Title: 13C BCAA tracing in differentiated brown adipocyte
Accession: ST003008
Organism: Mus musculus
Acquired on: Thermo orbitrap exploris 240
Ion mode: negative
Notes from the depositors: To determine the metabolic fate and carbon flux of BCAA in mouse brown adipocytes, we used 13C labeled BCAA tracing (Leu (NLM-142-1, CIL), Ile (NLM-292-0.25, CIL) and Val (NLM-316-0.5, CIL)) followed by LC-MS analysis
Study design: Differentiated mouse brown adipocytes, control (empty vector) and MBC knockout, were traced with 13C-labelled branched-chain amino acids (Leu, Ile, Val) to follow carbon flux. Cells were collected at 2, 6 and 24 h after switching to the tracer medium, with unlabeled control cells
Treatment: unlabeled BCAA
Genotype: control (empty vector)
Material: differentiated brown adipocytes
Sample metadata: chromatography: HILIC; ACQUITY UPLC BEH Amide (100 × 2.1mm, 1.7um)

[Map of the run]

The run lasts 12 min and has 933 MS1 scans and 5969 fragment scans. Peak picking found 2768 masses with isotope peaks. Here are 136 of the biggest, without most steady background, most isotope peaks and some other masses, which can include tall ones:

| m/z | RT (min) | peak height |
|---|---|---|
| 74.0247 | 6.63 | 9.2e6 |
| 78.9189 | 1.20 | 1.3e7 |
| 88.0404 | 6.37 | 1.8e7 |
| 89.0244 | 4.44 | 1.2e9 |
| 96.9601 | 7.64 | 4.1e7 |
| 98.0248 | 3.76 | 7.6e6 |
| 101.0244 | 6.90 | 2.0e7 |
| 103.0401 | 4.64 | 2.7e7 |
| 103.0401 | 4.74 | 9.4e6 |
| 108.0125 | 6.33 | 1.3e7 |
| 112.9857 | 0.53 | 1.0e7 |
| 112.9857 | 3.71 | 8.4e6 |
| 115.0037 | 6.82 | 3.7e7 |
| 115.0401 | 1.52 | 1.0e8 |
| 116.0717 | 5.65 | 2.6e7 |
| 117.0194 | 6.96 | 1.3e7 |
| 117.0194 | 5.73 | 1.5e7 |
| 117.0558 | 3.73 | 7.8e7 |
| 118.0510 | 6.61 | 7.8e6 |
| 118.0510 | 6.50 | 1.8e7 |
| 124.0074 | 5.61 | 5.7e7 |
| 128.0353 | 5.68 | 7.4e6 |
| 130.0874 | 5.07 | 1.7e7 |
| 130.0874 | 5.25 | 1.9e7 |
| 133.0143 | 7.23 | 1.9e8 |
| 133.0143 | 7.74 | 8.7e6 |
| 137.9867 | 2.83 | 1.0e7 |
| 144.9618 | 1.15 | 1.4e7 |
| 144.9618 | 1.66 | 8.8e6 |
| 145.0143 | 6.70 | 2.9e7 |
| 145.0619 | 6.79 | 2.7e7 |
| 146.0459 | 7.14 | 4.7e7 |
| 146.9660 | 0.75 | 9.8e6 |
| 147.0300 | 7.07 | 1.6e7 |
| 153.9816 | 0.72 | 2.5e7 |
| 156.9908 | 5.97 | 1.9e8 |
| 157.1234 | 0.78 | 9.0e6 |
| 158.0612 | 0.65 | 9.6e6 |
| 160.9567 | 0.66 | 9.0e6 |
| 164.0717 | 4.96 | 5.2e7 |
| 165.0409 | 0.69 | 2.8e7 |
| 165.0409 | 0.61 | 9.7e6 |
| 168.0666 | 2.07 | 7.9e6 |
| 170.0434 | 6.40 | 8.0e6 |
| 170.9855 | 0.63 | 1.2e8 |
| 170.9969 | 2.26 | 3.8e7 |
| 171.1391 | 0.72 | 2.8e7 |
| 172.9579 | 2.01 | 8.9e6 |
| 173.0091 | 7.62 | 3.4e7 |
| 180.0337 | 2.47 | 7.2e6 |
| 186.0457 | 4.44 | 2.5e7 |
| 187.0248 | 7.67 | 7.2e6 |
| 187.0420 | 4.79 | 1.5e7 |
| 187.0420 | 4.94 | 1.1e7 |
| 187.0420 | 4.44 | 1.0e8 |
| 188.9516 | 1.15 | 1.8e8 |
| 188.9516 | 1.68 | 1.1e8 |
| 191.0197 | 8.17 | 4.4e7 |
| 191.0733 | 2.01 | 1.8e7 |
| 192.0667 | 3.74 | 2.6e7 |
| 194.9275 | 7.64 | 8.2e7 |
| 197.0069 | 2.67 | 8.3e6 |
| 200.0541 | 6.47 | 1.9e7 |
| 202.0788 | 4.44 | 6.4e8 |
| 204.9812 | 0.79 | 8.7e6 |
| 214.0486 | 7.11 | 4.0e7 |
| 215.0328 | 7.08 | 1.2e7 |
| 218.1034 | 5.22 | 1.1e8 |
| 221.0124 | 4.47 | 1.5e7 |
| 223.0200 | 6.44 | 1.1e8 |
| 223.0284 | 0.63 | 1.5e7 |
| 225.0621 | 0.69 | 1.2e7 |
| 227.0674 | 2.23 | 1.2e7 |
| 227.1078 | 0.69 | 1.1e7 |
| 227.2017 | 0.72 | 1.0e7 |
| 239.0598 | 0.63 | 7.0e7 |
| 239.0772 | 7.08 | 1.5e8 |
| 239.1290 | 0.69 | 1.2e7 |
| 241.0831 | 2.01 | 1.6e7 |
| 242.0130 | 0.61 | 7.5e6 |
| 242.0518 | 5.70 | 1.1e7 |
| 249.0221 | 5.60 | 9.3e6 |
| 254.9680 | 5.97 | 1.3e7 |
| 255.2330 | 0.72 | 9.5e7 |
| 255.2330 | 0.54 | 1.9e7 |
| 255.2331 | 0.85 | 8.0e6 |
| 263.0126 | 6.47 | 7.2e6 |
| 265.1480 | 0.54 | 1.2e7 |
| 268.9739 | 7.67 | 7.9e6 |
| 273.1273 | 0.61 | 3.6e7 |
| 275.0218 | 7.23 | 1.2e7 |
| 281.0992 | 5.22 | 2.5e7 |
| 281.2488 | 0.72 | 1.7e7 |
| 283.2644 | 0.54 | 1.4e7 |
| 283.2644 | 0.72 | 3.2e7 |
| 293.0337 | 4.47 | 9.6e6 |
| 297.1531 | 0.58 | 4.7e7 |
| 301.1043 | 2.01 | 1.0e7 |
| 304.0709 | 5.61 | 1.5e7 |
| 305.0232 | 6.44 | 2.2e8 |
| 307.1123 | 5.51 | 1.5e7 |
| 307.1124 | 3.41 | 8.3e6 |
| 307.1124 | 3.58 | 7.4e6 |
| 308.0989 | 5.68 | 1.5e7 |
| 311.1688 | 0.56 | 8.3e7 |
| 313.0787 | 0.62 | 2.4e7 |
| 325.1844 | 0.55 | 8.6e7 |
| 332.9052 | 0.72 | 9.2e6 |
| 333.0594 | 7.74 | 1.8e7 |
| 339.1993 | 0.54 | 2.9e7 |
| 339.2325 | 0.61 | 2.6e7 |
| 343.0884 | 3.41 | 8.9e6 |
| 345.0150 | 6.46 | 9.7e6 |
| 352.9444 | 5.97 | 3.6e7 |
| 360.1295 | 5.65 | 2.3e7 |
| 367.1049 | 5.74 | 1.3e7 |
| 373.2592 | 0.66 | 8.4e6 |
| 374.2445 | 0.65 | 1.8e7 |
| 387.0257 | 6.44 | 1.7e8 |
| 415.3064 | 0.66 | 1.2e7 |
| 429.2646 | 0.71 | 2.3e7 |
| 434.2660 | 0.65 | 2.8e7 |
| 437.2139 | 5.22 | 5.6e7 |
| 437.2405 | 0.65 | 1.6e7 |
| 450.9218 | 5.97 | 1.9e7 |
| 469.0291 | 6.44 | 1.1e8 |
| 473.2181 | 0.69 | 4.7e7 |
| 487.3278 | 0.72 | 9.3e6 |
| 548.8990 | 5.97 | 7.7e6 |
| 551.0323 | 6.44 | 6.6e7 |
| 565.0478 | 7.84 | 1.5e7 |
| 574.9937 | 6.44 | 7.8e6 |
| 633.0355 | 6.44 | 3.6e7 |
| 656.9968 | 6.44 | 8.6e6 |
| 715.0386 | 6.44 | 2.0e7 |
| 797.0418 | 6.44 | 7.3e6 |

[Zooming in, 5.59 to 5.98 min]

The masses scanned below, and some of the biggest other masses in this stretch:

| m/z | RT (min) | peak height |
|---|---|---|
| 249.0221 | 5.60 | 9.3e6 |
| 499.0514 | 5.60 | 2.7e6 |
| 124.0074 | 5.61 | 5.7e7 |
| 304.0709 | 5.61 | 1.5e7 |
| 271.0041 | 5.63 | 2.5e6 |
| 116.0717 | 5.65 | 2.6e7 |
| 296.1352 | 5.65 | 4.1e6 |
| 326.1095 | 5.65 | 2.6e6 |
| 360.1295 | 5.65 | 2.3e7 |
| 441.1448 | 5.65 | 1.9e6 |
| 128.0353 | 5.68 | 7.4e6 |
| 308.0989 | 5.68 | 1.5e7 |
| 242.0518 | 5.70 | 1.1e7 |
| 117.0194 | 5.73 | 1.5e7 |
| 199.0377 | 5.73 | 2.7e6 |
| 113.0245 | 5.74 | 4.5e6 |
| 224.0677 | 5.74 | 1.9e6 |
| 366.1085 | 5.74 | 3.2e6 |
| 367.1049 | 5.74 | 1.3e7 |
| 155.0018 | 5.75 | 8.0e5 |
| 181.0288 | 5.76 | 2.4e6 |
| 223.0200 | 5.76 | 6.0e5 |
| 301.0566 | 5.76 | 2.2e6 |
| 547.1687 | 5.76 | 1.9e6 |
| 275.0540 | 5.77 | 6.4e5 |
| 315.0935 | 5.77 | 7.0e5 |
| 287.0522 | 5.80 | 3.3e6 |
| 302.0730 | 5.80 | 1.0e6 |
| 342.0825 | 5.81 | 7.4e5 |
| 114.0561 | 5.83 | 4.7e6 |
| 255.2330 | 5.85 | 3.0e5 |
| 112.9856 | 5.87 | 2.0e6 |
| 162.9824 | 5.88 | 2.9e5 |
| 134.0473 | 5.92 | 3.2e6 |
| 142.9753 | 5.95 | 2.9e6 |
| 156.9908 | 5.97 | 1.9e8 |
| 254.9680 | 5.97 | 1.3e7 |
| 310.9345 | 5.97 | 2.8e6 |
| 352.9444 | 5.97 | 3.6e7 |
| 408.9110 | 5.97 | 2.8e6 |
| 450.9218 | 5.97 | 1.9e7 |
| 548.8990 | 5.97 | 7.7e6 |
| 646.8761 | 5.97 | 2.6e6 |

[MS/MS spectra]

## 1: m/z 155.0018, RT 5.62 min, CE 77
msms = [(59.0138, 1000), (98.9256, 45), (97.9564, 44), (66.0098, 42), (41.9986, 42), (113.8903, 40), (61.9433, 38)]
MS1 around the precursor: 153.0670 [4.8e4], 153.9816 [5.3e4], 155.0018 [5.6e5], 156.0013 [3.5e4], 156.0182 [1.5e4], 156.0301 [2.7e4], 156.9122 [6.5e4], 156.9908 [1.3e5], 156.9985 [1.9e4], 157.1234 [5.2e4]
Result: Best ion formula, uncertain: C3H7O5S-. This scan alone may not settle the call.
Fragment ions:
- 59.0138 C2H3O2-

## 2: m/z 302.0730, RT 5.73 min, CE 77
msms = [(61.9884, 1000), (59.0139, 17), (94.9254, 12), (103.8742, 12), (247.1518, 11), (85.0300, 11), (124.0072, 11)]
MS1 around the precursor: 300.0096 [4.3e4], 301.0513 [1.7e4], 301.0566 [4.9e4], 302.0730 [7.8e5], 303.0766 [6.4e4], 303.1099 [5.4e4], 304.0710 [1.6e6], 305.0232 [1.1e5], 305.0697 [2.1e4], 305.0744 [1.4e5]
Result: Best ion formula, uncertain: C8H16NO11-. Another ion of the same compound would help confirm this.

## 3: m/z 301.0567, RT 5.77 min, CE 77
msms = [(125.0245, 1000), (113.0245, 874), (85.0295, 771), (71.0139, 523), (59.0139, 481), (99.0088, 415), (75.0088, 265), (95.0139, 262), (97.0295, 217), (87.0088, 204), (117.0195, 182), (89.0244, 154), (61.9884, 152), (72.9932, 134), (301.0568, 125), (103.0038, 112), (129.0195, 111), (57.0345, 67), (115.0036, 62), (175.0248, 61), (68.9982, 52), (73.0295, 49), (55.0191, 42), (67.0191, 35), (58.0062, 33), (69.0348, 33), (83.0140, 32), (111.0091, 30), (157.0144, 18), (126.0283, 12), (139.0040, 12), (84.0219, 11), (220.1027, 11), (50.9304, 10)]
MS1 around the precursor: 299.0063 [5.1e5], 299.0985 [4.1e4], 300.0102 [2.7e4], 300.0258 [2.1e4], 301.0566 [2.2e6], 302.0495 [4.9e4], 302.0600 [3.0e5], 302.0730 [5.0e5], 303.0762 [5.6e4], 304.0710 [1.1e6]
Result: Composition C12H13O9-; not identified further.
Fragment ions:
- 301.0568 C12H13O9- precursor
- 175.0248 C6H7O6-
- 129.0195 C5H5O4-
- 125.0245 C6H5O3-
- 117.0195 C4H5O4-
- 115.0036 C4H3O4-
- 113.0245 C5H5O3-
- 103.0038 C3H3O4-
- 99.0088 C4H3O3-
- 97.0295 C5H5O2-
- 95.0139 C5H3O2-
- 89.0244 C3H5O3-
- 87.0088 C3H3O3-
- 85.0295 C4H5O2-
- 75.0088 C2H3O3-
- 73.0295 C3H5O2-
- 72.9932 C2HO3-
- 71.0139 C3H3O2-
- 68.9982 C3HO2-
- 59.0139 C2H3O2-
- 57.0345 C3H5O-
- 55.0191 C3H3O-

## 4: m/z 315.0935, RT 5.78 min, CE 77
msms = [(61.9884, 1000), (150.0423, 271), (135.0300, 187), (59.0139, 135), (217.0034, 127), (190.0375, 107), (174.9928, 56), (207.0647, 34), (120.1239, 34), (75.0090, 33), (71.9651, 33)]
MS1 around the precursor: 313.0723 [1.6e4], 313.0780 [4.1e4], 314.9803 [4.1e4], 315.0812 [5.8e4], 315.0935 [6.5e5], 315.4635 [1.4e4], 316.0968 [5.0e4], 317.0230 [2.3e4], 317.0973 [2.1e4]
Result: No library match. Formula: undetermined. Mass differences fit C6H12O6 to 135.0300. Small ions: 59.0139 C2H3O2-.

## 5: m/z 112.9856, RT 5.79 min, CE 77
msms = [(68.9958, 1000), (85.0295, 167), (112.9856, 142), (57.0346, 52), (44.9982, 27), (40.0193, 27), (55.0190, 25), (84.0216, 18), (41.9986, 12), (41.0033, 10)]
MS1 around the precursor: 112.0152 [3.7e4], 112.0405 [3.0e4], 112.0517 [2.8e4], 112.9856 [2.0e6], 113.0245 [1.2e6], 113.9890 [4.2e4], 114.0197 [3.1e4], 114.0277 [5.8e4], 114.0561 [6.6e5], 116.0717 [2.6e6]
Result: [M-H]- of C2HF3O2; a weak lead is Trifluoroacetic acid, O=C(O)C(F)(F)F or something close to it.
Fragment ions:
- 112.9856 C2F3O2- precursor
- 68.9958 CF3-
Possible structures for C2HF3O2 [M-H]- (probability):
- Trifluoroacetic acid, O=C(O)C(F)(F)F (47%)
- other (53%)

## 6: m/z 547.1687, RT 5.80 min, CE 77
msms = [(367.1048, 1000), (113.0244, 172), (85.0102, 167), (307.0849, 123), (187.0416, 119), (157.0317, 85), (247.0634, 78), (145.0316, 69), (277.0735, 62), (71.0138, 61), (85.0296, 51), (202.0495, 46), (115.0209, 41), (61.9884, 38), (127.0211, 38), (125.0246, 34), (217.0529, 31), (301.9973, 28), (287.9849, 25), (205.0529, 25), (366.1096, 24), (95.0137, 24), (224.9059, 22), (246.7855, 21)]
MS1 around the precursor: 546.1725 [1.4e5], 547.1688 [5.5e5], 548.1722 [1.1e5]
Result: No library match. Formula: undetermined. Mass differences fit C6H12O6 to 367.1048. Small ions: 113.0244 C5H5O3-, 85.0296 C4H5O2-, 71.0138 C3H3O2-. Commonly read as 113.0244 (hexuronic acid or hexose fragment), though other structures fit.

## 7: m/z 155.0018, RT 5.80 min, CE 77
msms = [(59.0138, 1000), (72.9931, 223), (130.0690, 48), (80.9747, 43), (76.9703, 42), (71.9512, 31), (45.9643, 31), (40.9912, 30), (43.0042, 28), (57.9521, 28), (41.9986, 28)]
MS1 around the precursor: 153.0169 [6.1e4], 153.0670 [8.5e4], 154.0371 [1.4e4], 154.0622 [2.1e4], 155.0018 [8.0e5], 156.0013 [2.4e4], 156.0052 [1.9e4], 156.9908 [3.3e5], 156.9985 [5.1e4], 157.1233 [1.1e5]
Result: Best ion formula, uncertain: C3H7O5S-. This scan alone may not settle the call.
Fragment ions:
- 76.9703 CHO2S-
- 72.9931 C2HO3-
- 59.0138 C2H3O2-

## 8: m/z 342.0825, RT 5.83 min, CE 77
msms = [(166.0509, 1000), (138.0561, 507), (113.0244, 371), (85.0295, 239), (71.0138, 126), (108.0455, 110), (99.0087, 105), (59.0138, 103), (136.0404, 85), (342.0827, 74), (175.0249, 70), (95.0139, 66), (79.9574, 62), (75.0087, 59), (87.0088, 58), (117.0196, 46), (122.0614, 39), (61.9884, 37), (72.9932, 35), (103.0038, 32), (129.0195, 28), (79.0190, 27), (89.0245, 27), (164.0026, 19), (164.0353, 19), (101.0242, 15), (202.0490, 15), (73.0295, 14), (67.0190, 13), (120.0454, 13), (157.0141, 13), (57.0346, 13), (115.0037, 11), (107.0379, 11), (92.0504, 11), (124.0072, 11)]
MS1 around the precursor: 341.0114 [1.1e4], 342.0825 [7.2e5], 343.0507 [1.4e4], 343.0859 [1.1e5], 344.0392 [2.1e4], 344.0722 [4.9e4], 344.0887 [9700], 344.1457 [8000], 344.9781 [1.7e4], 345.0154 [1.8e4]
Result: Level 3: related to the [M-H]- ion of Acetaminophen glucuronide, CC(=O)Nc1ccc(OC2OC(C(=O)O)C(O)C(O)C2O)cc1, with +O (+15.9949 Da). That gives C14H17NO9 ([M-H]-). Reads as an extra oxygen (hydroxylated or oxidized form). The formula is firmer than the structure.
Fragment ions:
- 342.0827 C14H16NO9- precursor
- 175.0249 C6H7O6-
- 166.0509 C8H8NO3-
- 157.0141 C6H5O5-
- 129.0195 C5H5O4-
- 117.0196 C4H5O4-
- 115.0037 C4H3O4-
- 113.0244 C5H5O3-
- 103.0038 C3H3O4-
- 101.0242 C4H5O3-
- 99.0087 C4H3O3-
- 95.0139 C5H3O2-
- 89.0245 C3H5O3-
- 87.0088 C3H3O3-
- 85.0295 C4H5O2-
- 75.0087 C2H3O3-
- 73.0295 C3H5O2-
- 72.9932 C2HO3-
- 71.0138 C3H3O2-
- 59.0138 C2H3O2-
- 57.0346 C3H5O-

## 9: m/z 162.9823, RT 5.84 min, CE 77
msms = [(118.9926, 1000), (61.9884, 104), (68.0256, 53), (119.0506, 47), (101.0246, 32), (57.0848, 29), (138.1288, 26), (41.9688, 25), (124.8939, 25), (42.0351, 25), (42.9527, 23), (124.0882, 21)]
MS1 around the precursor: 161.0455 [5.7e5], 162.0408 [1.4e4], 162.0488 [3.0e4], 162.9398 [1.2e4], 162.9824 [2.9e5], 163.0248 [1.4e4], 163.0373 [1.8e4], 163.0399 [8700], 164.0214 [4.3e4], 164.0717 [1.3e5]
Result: Best ion formula, uncertain: C3F5O2-.
Fragment ions:
- 118.9926 C2F5-

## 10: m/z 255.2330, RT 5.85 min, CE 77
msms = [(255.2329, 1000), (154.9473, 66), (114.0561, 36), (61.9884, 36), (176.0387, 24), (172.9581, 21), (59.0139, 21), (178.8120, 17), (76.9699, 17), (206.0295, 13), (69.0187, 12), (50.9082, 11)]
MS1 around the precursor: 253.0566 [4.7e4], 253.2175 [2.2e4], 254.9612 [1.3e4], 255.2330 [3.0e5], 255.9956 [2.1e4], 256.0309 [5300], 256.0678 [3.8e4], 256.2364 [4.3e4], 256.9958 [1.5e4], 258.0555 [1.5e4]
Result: Best ion formula, uncertain: C16H31O2-.

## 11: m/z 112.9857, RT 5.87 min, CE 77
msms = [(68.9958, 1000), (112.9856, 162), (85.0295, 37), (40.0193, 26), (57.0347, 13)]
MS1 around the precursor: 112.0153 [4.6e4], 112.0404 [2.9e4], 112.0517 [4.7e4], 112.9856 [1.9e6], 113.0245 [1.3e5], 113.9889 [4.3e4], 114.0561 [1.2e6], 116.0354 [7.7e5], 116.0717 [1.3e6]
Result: Likely Trifluoroacetic acid, O=C(O)C(F)(F)F (C2HF3O2, [M-H]-). Likely class: Carboxylic acids and derivatives.
Fragment ions:
- 112.9856 C2F3O2- precursor
- 68.9958 CF3-
Possible structures for C2HF3O2 [M-H]- (probability):
- Trifluoroacetic acid, O=C(O)C(F)(F)F (82%)
- other (18%)

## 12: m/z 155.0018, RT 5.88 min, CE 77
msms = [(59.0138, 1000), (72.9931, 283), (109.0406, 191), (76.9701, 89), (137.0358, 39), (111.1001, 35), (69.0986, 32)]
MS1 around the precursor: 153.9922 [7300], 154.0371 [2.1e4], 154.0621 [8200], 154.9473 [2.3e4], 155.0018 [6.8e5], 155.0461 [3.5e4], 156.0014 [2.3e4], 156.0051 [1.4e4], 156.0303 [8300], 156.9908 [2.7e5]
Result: Best ion formula, uncertain: C3H7O5S-. This scan alone may not settle the call.
Fragment ions:
- 76.9701 CHO2S-
- 72.9931 C2HO3-
- 59.0138 C2H3O2-

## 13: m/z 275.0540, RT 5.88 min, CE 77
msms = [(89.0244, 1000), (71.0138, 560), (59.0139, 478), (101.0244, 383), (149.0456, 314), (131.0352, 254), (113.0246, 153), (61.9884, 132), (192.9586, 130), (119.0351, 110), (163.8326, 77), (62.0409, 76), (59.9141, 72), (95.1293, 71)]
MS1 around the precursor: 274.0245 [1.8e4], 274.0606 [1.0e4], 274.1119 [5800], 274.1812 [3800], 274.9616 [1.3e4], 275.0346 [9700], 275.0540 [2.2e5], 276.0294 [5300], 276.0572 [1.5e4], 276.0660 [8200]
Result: Best ion formula, uncertain: C8H16ClO8-.
Fragment ions:
- 149.0456 C5H9O5-
- 131.0352 C5H7O4-
- 119.0351 C4H7O4-
- 113.0246 C5H5O3-
- 101.0244 C4H5O3-
- 89.0244 C3H5O3-
- 71.0138 C3H3O2-
- 59.0139 C2H3O2-

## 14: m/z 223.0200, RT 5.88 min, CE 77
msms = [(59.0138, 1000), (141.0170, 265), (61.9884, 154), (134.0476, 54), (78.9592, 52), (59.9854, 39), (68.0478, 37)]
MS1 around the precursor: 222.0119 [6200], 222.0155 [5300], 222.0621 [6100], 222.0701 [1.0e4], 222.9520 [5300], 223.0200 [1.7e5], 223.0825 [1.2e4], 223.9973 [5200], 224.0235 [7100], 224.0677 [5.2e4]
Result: Likely salt cluster ion: C6H9O6Na2-.

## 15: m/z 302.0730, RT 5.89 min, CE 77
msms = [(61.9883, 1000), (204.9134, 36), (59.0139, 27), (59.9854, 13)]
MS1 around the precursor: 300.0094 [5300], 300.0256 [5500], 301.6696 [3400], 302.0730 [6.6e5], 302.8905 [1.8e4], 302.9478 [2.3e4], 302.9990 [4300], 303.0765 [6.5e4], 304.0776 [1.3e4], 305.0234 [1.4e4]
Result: Best ion formula, uncertain: C8H16NO11-. Another ion of the same compound would help confirm this.

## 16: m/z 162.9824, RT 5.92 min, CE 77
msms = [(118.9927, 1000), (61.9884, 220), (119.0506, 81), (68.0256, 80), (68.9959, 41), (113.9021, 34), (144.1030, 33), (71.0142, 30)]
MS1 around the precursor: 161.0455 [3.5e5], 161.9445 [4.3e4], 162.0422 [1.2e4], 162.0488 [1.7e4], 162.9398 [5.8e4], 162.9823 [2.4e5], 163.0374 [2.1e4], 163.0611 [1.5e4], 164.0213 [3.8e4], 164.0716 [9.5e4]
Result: Best ion formula, uncertain: C3F5O2-.
Fragment ions:
- 118.9927 C2F5-
- 68.9959 CF3-

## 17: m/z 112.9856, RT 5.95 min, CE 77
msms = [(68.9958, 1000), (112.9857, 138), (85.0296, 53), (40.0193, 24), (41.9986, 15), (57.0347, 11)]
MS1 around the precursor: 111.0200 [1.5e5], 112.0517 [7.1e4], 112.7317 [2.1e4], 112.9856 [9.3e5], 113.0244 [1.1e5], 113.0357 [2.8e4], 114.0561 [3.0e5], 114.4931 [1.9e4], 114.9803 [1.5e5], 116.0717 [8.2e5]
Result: Likely Trifluoroacetic acid, O=C(O)C(F)(F)F (C2HF3O2, [M-H]-). Likely class: Carboxylic acids and derivatives.
Fragment ions:
- 112.9857 C2F3O2- precursor
- 68.9958 CF3-
Possible structures for C2HF3O2 [M-H]- (probability):
- Trifluoroacetic acid, O=C(O)C(F)(F)F (82%)
- other (18%)

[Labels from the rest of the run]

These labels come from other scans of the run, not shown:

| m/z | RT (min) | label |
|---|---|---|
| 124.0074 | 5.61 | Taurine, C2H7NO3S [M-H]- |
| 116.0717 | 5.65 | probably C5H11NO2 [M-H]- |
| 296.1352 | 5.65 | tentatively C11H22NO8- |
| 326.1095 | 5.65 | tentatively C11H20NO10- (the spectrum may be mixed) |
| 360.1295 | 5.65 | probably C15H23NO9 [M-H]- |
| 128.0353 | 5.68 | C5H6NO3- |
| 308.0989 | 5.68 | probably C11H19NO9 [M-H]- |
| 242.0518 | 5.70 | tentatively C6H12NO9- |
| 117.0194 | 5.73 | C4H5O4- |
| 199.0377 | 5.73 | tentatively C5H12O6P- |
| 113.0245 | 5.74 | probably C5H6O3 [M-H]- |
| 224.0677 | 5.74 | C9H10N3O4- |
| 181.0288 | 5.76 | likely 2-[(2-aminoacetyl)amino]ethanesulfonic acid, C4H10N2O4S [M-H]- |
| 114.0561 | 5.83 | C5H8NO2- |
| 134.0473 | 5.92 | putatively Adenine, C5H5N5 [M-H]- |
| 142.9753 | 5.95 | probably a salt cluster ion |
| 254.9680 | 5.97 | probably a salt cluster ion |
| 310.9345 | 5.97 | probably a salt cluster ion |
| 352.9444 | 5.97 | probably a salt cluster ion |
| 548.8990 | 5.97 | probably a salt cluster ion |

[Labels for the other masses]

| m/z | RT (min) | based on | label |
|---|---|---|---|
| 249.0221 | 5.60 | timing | probably [2M-H]- of the molecule that gives 124.0074 (Taurine) |
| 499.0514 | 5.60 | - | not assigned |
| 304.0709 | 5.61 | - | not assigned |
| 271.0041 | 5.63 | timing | probably [2M+Na-2H]- of the molecule that gives 124.0074 (Taurine) |
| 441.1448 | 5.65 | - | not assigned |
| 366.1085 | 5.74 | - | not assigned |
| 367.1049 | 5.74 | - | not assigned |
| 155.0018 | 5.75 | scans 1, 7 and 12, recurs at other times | tentatively C3H7O5S- (perhaps background, or a peak's tail) |
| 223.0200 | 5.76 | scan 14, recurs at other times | probably a salt cluster ion (perhaps background, or a peak's tail) |
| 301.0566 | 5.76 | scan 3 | C12H13O9- |
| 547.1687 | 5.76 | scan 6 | not assigned |
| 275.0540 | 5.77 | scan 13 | tentatively C8H16ClO8- |
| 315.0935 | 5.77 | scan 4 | not assigned |
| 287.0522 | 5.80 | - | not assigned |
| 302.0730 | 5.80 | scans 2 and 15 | tentatively C8H16NO11- |
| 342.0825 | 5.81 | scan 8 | probably C14H17NO9 [M-H]- |
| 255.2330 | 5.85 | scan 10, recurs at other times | tentatively C16H31O2- (perhaps background, or a peak's tail) |
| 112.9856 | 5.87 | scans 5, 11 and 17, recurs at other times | likely Trifluoroacetic acid, C2HF3O2 [M-H]-, usually a lab contaminant (perhaps background, or a peak's tail) |
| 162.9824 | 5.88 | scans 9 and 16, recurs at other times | tentatively C3F5O2- (perhaps background, or a peak's tail) |
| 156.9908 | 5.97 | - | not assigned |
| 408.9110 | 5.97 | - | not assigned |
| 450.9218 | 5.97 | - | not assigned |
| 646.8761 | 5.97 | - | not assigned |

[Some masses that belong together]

- At 5.61 min, 3 masses probably come from one molecule, Taurine (C2H7NO3S): 124.0074 [M-H]-, 249.0221 [2M-H]- and 271.0041 [2M+Na-2H]-.